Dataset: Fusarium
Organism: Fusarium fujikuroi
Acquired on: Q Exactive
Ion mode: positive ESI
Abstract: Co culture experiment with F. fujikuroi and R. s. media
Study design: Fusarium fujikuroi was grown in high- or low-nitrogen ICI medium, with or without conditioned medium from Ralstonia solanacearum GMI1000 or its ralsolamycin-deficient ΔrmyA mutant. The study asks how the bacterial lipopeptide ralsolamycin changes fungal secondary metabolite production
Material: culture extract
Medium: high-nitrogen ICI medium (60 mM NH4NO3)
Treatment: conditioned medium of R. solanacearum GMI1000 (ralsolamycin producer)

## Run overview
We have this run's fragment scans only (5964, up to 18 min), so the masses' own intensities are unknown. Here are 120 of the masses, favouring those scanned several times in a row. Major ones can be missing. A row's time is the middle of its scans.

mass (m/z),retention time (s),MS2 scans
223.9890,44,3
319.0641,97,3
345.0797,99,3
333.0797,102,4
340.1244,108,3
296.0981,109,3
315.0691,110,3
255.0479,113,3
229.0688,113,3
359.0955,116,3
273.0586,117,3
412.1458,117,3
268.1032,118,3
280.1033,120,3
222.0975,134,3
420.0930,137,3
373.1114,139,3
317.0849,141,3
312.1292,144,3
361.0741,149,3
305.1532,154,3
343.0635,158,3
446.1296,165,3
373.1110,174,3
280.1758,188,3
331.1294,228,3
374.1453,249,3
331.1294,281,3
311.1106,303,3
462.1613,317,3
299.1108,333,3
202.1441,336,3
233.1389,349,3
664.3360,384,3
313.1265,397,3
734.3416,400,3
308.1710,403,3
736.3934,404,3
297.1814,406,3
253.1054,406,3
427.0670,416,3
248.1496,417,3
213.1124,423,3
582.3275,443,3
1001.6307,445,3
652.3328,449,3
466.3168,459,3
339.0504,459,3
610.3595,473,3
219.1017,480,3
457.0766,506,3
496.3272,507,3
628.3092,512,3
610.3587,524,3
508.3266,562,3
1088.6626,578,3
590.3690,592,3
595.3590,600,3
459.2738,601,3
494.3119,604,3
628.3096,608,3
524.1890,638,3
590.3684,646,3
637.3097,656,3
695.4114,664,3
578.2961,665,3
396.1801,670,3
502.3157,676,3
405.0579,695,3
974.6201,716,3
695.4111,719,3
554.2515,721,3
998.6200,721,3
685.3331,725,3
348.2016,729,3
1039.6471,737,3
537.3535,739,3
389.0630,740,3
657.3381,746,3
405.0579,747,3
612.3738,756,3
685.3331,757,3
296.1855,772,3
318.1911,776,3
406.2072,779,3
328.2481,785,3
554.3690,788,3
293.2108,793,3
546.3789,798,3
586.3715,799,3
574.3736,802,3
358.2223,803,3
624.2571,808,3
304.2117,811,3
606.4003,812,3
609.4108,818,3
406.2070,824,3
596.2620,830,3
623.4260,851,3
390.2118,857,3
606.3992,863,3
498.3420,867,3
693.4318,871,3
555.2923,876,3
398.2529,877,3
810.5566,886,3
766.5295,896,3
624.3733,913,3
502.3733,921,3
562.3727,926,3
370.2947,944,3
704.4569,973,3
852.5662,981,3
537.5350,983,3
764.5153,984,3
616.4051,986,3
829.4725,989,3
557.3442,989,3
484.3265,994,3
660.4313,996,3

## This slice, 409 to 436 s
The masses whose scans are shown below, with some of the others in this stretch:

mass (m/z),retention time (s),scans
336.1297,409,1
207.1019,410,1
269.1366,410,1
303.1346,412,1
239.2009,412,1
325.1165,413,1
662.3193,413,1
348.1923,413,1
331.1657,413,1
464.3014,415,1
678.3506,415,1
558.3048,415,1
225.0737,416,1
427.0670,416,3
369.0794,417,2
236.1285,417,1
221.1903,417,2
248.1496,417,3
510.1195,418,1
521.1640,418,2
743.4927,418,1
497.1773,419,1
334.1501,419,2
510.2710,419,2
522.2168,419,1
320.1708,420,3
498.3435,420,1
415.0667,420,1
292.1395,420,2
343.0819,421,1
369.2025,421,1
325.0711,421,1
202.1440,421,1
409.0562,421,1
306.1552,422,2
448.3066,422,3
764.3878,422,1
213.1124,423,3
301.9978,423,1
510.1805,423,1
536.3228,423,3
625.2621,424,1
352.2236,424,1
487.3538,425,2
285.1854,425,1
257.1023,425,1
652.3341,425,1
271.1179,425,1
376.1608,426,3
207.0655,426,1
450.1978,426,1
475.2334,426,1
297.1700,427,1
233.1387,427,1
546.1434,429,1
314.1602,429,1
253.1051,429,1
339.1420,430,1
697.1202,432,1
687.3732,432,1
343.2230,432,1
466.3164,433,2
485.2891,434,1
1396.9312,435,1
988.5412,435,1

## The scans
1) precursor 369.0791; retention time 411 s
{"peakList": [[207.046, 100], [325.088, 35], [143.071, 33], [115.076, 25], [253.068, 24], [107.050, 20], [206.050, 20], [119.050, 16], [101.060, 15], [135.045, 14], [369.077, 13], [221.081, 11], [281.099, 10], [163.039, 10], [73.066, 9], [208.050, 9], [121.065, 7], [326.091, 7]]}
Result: Fragments with one fitting formula: 121.065 C8H9O+, 115.076 C6H11O2+, 107.050 C7H7O+, 101.060 C5H9O2+, 73.066 C4H9O+.

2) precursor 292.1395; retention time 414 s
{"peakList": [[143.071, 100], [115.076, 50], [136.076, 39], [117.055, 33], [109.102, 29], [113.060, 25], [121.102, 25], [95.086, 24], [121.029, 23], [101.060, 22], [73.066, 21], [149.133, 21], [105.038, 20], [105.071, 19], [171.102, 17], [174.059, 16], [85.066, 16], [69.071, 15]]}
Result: Candidate ion formulas, none certain: C12H22NO7+ 0.55. Assuming C12H22NO7+: fragment formulas: 171.102 C9H15O3+, 149.133 C11H17+, 121.102 C9H13+, 121.029 C7H5O2+, 117.055 C5H9O3+, 115.076 C6H11O2+, 113.060 C6H9O2+, 109.102 C8H13+, 105.071 C8H9+, 101.060 C5H9O2+, 95.086 C7H11+, 85.066 C5H9O+, 73.066 C4H9O+, 69.071 C5H9+.

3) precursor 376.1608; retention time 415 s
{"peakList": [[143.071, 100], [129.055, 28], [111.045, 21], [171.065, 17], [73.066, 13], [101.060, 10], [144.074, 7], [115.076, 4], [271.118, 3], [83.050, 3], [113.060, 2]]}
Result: Candidate ion formulas, none certain: C16H26NO9+ 0.52. The first would be C16H22O9 as [M+NH4]+. Assuming C16H26NO9+: fragments: 171.065 C8H11O4+, 129.055 C6H9O3+, 115.076 C6H11O2+, 111.045 C6H7O2+, 101.060 C5H9O2+, 73.066 C4H9O+.

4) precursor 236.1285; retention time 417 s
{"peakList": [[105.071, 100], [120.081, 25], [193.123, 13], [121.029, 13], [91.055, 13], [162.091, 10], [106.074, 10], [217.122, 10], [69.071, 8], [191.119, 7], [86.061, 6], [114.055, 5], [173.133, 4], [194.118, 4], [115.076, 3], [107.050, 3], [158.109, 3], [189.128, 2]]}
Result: C13H18NO3+; most likely C13H17NO3 as [M+H]+. No structure assigned. Confidence 0.95.
Peak assignments:
69.071: C5H9+
86.061: C4H8NO+
91.055: C7H7+
105.071: C8H9+
114.055: C5H8NO2+
120.081: C8H10N+
121.029: C7H5O2+
162.091: C10H12NO+ (C3H6O2 lost)
193.123: C12H17O2+ (HNCO lost)

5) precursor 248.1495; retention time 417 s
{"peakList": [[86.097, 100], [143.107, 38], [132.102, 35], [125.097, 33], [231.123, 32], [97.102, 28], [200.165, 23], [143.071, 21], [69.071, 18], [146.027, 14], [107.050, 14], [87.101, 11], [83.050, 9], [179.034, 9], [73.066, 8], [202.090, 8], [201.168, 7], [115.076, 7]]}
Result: C11H22NO5+; most likely C11H21NO5 as [M+H]+. No structure assigned. Confidence 0.80. Likely class: Carboxylic acids and derivatives.
Peak assignments:
69.071: C5H9+
73.066: C4H9O+
83.050: C5H7O+
86.097: C5H12N+
97.102: C7H13+
107.050: C7H7O+
115.076: C6H11O2+
125.097: C8H13O+
132.102: C6H14NO2+
143.107: C8H15O2+
231.123: C11H19O5+ (NH3 lost)

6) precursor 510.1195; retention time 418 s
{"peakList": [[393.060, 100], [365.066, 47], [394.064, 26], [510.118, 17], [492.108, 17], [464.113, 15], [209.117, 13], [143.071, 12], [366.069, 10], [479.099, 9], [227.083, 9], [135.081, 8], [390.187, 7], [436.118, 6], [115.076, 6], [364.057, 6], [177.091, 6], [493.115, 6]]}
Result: Best ion formula, uncertain: C25H19F3N5O2S+. Confidence 0.58.
Ranked candidates for C25H18F3N5O2S [M+H]+:
C#Cc1cccc(NC(=O)c2sc(-c3cnc(Nc4ccc(OC)cc4)nc3C(F)(F)F)nc2C)c1 0.20
none of these 0.80
Peak assignments:
115.076: C6H11O2+
135.081: C9H11O+
177.091: C11H13O2+
464.113: C24H18F2N4O2S+•
510.118: C25H19F3N5O2S+ precursor

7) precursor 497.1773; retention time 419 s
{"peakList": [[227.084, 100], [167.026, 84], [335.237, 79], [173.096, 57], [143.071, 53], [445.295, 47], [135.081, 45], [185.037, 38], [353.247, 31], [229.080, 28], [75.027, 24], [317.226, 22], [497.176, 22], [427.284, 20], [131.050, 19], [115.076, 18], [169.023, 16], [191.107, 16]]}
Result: Fragments with one fitting formula: 135.081 C9H11O+, 115.076 C6H11O2+.

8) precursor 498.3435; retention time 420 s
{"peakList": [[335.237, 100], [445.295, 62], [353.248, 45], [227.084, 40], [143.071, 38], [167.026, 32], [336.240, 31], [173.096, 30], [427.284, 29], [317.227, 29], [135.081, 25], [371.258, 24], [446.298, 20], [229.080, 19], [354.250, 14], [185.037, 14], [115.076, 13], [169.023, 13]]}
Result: C27H48NO7+; most likely C27H44O7 as [M+NH4]+. No structure assigned. Confidence 0.89. Likely class: Steroids and steroid derivatives.
Ranked candidates for C27H44O7 [M+NH4]+:
CC(CCC(=O)OCC(O)CO)C1CCC2C3C(=O)CC4CC(O)CCC4(C)C3CC(O)C12C (in silico) 0.20
none of these 0.80
Peak assignments:
115.076: C6H11O2+
135.081: C9H11O+
173.096: C12H13O+
335.237: C24H31O+
353.248: C24H33O2+
371.258: C24H35O3+
427.284: C27H39O4+
445.295: C27H41O5+ (2 H2O + NH3 lost)

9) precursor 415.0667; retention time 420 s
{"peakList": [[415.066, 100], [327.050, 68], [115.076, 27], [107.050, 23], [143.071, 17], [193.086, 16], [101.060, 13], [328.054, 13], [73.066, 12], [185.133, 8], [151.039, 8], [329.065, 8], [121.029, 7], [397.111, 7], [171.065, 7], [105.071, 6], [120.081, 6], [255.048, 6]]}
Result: Fragments with one fitting formula: 120.081 C8H10N+, 115.076 C6H11O2+, 107.050 C7H7O+, 105.071 C8H9+, 101.060 C5H9O2+. Candidate ion formulas, none certain: C12H21N2O10P2+ 0.49.

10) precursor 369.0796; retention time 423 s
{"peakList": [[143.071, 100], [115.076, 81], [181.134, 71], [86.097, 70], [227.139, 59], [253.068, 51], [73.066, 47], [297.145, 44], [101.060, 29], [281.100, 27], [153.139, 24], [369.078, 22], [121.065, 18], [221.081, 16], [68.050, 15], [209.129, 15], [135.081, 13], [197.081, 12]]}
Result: Fragments with one fitting formula: 153.139 C9H17N2+, 135.081 C9H11O+, 121.065 C8H9O+, 115.076 C6H11O2+, 101.060 C5H9O2+, 86.097 C5H12N+. Possible markers: 86.097 (leucine or isoleucine immonium). Candidate ion formulas, none certain: C13H17N6O3S2+ 0.19.

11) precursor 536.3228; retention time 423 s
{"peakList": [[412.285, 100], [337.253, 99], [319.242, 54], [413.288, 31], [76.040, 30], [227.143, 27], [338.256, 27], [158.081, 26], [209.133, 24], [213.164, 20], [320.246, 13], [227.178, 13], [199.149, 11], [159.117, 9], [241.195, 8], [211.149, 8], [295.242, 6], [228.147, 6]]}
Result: Fragments with one fitting formula: 159.117 C12H15+, 76.040 C2H6NO2+.

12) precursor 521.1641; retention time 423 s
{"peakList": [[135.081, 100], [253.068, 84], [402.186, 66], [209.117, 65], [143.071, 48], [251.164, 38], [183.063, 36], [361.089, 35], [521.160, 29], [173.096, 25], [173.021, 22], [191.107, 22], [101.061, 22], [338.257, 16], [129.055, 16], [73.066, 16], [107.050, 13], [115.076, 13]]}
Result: Fragments with one fitting formula: 135.081 C9H11O+, 129.055 C6H9O3+, 115.076 C6H11O2+, 107.050 C7H7O+, 101.061 C5H9O2+.

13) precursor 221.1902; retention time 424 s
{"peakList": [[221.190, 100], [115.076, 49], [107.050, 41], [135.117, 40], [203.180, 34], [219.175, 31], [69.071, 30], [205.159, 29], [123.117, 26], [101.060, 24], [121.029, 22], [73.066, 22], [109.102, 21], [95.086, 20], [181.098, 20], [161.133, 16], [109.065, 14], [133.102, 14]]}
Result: C15H25O+; most likely C15H24O as [M+H]+. No structure assigned. Confidence 0.98.
Peak assignments:
69.071: C5H9+
73.066: C4H9O+
95.086: C7H11+
107.050: C7H7O+
109.065: C7H9O+
109.102: C8H13+
123.117: C9H15+ (C6H10O lost)
133.102: C10H13+ (C5H12O lost)
135.117: C10H15+ (C5H10O lost)
161.133: C12H17+ (C3H8O lost)
203.180: C15H23+ (H2O lost)
205.159: C14H21O+ (CH4 lost)
221.190: C15H25O+ precursor

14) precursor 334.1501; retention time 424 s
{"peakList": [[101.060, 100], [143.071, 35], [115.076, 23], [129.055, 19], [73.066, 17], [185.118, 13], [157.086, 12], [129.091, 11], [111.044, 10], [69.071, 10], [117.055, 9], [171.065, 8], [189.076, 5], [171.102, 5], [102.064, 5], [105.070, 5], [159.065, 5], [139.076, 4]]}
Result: Candidate ion formulas, none certain: C14H24NO8+ 0.52; C15H28NO3S2+ 0.22. The first would be C14H20O8 as [M+NH4]+. Assuming C14H24NO8+: assigned product ions: 189.076 C8H13O5+, 185.118 C10H17O3+, 171.102 C9H15O3+, 171.065 C8H11O4+, 159.065 C7H11O4+, 157.086 C8H13O3+, 139.076 C8H11O2+, 129.091 C7H13O2+, 129.055 C6H9O3+, 117.055 C5H9O3+, 115.076 C6H11O2+, 111.044 C6H7O2+, 105.070 C8H9+, 101.060 C5H9O2+, 73.066 C4H9O+, 69.071 C5H9+.

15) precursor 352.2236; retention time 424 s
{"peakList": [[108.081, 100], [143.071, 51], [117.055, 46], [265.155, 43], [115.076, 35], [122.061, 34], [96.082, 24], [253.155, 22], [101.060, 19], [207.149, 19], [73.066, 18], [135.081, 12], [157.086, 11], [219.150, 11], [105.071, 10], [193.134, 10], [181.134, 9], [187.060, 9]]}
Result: Fragments with one fitting formula: 135.081 C9H11O+, 122.061 C7H8NO+, 117.055 C5H9O3+, 115.076 C6H11O2+, 108.081 C7H10N+, 105.071 C8H9+, 101.060 C5H9O2+, 96.082 C6H10N+, 73.066 C4H9O+. Candidate ion formulas, none certain: C18H30N3O4+ 0.14.

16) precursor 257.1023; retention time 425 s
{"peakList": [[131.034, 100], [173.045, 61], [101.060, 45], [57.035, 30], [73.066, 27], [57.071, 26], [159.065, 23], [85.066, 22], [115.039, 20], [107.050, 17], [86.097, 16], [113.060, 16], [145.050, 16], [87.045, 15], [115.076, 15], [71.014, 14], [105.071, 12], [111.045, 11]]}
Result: Mass differences fit C6H10O4 to 111.045. Fragments with one fitting formula: 131.034 C5H7O4+, 115.076 C6H11O2+, 115.039 C5H7O3+, 113.060 C6H9O2+, 111.045 C6H7O2+, 107.050 C7H7O+, 105.071 C8H9+, 101.060 C5H9O2+, 87.045 C4H7O2+, 86.097 C5H12N+, 85.066 C5H9O+. Possible markers: 86.097 (leucine or isoleucine immonium).

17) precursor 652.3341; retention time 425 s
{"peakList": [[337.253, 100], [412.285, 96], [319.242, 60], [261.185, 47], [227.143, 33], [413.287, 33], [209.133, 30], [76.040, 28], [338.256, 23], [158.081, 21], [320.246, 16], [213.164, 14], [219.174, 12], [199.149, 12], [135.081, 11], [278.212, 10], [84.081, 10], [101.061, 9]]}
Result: Fragments with one fitting formula: 135.081 C9H11O+, 101.061 C5H9O2+, 84.081 C5H10N+, 76.040 C2H6NO2+. Candidate ion formulas, none certain: C33H50NO12+ 0.14.

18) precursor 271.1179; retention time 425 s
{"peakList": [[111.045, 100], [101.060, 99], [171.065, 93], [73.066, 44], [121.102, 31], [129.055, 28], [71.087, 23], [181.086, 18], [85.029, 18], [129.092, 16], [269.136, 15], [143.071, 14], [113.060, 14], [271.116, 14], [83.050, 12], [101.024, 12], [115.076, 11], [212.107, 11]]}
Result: Candidate ion formulas, none certain: C13H19O6+ 0.87. The first would be C13H18O6 as [M+H]+. Assuming C13H19O6+: fragment formulas: 181.086 C10H13O3+, 171.065 C8H11O4+, 129.092 C7H13O2+, 129.055 C6H9O3+, 121.102 C9H13+, 115.076 C6H11O2+, 113.060 C6H9O2+, 111.045 C6H7O2+, 101.060 C5H9O2+, 101.024 C4H5O3+, 85.029 C4H5O2+, 83.050 C5H7O+, 73.066 C4H9O+, 71.087 C5H11+.

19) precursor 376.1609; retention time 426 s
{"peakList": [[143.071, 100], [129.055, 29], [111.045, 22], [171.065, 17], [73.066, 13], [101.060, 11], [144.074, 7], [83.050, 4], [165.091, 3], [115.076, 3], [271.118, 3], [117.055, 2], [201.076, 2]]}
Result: Fragments with one fitting formula: 129.055 C6H9O3+, 111.045 C6H7O2+, 101.060 C5H9O2+. Candidate ion formulas, none certain: C16H26NO9+ 0.30.

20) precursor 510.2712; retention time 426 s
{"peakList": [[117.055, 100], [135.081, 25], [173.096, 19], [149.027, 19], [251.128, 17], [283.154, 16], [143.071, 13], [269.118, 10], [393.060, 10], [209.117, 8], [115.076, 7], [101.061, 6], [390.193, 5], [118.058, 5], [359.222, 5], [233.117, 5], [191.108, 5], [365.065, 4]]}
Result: Best ion formula, uncertain: C26H40NO9+. A better scan would help confirm this. Confidence 0.65.
Peak assignments:
101.061: C5H9O2+
115.076: C6H11O2+
117.055: C5H9O3+
135.081: C9H11O+
173.096: C12H13O+
191.108: C12H15O2+
209.117: C12H17O3+
233.117: C14H17O3+
251.128: C14H19O4+
269.118: C17H17O3+
283.154: C15H23O5+
359.222: C22H31O4+
390.193: C21H28NO6+

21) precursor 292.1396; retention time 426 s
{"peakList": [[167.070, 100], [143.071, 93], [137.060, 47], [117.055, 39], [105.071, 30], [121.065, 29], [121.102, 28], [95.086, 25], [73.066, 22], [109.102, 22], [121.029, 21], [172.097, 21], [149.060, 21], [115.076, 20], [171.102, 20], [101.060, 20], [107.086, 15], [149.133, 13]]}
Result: Candidate ion formulas, none certain: C12H22NO7+ 0.65. Assuming C12H22NO7+: assigned product ions: 172.097 C8H14NO3+, 171.102 C9H15O3+, 167.070 C9H11O3+, 149.133 C11H17+, 149.060 C9H9O2+, 137.060 C8H9O2+, 121.102 C9H13+, 121.065 C8H9O+, 121.029 C7H5O2+, 117.055 C5H9O3+, 115.076 C6H11O2+, 109.102 C8H13+, 107.086 C8H11+, 105.071 C8H9+, 101.060 C5H9O2+, 95.086 C7H11+, 73.066 C4H9O+.

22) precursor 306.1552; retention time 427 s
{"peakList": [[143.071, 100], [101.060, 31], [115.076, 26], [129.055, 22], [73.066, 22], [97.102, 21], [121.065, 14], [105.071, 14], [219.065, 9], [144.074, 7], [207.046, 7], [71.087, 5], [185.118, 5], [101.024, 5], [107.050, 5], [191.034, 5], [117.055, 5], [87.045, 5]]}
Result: Best ion formula, uncertain: C13H24NO7+. Confidence 0.67.
Peak assignments:
71.087: C5H11+
73.066: C4H9O+
87.045: C4H7O2+
97.102: C7H13+
101.024: C4H5O3+
101.060: C5H9O2+
105.071: C8H9+
107.050: C7H7O+
115.076: C6H11O2+
117.055: C5H9O3+
121.065: C8H9O+
129.055: C6H9O3+
185.118: C10H17O3+

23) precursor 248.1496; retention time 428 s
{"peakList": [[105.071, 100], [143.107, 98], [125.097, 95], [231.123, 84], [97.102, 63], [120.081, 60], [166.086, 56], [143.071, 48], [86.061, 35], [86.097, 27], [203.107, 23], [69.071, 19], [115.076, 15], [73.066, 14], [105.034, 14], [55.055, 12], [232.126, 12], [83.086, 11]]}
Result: Best ion formula, uncertain: C11H22NO5+. Confidence 0.77.
Peak assignments:
55.055: C4H7+
69.071: C5H9+
73.066: C4H9O+
83.086: C6H11+
97.102: C7H13+
105.034: C7H5O+
105.071: C8H9+
115.076: C6H11O2+
125.097: C8H13O+
143.107: C8H15O2+
166.086: C9H12NO2+
231.123: C11H19O5+ (NH3 lost)

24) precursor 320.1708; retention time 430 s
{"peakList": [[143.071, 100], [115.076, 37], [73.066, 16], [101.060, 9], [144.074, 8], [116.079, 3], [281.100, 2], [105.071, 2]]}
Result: C14H26NO7+; most likely C14H22O7 as [M+NH4]+. No structure assigned. Confidence 0.85.
Peak assignments:
73.066: C4H9O+
101.060: C5H9O2+
115.076: C6H11O2+

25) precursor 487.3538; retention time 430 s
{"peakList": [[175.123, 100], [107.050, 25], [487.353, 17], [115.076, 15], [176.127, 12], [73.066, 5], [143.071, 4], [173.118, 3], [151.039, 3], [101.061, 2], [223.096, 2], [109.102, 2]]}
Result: Fragments with one fitting formula: 115.076 C6H11O2+, 107.050 C7H7O+. Candidate ion formulas, none certain: C29H47N2O4+ 0.13.

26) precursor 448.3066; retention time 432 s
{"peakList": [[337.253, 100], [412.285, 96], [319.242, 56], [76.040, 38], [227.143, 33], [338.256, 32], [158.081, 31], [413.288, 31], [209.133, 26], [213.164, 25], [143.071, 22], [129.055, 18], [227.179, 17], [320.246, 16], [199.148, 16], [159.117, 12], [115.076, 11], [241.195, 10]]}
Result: Composition C26H42NO5+; not identified further. Confidence 1.00. Likely class: Steroids and steroid derivatives.
Peak assignments:
76.040: C2H6NO2+
115.076: C6H11O2+
129.055: C6H9O3+
158.081: C7H12NO3+
159.117: C12H15+
199.148: C15H19+
209.133: C16H17+
213.164: C16H21+
227.143: C16H19O+
241.195: C18H25+
319.242: C24H31+
337.253: C24H33O+
412.285: C26H38NO3+ (2 H2O lost)

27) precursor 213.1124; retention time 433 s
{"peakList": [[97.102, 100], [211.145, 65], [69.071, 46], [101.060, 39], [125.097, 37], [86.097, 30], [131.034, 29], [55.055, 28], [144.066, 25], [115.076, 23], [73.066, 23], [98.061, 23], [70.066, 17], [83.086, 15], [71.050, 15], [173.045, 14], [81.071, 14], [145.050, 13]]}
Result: Mass differences fit C5H8 to 145.050, C5H8O4 to 81.071. Fragments with one fitting formula: 144.066 C6H10NO3+, 125.097 C8H13O+, 115.076 C6H11O2+, 101.060 C5H9O2+, 97.102 C7H13+, 83.086 C6H11+, 81.071 C6H9+.

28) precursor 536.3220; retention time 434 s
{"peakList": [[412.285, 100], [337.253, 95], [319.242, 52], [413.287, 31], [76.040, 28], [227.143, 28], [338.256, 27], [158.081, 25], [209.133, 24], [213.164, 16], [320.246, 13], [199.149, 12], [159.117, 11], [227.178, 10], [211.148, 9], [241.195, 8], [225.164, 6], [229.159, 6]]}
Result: Fragments with one fitting formula: 159.117 C12H15+.

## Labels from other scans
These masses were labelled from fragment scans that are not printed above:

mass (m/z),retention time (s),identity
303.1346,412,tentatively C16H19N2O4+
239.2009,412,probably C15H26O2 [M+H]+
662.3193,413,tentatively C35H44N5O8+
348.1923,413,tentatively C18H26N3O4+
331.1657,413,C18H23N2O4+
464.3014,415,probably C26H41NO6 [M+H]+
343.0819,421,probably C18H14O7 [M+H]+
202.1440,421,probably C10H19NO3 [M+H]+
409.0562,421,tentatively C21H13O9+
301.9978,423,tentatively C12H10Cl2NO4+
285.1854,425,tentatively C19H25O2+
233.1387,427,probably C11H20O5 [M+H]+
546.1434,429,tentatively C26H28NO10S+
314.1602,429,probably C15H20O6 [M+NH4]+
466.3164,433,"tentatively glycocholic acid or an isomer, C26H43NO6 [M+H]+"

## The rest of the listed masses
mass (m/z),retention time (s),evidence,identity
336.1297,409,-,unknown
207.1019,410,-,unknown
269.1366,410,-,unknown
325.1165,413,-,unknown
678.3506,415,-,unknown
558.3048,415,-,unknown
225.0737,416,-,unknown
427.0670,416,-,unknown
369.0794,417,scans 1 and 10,unknown
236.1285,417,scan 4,probably C13H17NO3 [M+H]+
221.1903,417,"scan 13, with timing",probably [M+H-H2O]+ of the molecule that gives 239.2009 (C15H26O2)
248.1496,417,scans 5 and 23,probably C11H21NO5 [M+H]+
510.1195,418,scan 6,tentatively C25H19F3N5O2S+
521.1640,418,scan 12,unknown
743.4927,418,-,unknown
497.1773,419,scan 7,unknown
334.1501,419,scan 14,unknown
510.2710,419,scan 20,tentatively C26H40NO9+
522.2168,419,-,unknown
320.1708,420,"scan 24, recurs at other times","probably C14H22O7 [M+NH4]+ (perhaps background, or a peak's tail)"
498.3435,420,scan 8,probably C27H44O7 [M+NH4]+
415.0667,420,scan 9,unknown
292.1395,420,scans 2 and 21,unknown
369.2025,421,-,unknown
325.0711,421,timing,probably [M+H-H2O]+ of the molecule that gives 343.0819 (C18H14O7)
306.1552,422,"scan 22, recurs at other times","tentatively C13H24NO7+ (perhaps background, or a peak's tail)"
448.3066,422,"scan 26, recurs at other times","C26H42NO5+ (perhaps background, or a peak's tail)"
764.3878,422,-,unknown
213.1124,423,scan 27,unknown
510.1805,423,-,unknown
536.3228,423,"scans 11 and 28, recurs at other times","unknown (perhaps background, or a peak's tail)"
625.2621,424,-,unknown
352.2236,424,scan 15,unknown
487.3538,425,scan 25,unknown
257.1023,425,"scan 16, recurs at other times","unknown (perhaps background, or a peak's tail)"
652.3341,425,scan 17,unknown
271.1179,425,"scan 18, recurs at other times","unknown (perhaps background, or a peak's tail)"
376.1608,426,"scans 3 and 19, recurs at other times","unknown (perhaps background, or a peak's tail)"
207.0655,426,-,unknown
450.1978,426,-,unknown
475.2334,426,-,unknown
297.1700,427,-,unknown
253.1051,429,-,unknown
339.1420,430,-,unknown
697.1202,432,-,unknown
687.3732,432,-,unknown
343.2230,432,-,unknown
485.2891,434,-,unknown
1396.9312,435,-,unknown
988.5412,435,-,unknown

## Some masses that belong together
- At 412 s, 2 masses probably come from one molecule, C15H26O2: 239.2009 [M+H]+ and 221.1903 [M+H-H2O]+.
- At 421 s, 2 masses probably come from one molecule, C18H14O7: 343.0819 [M+H]+ and 325.0711 [M+H-H2O]+.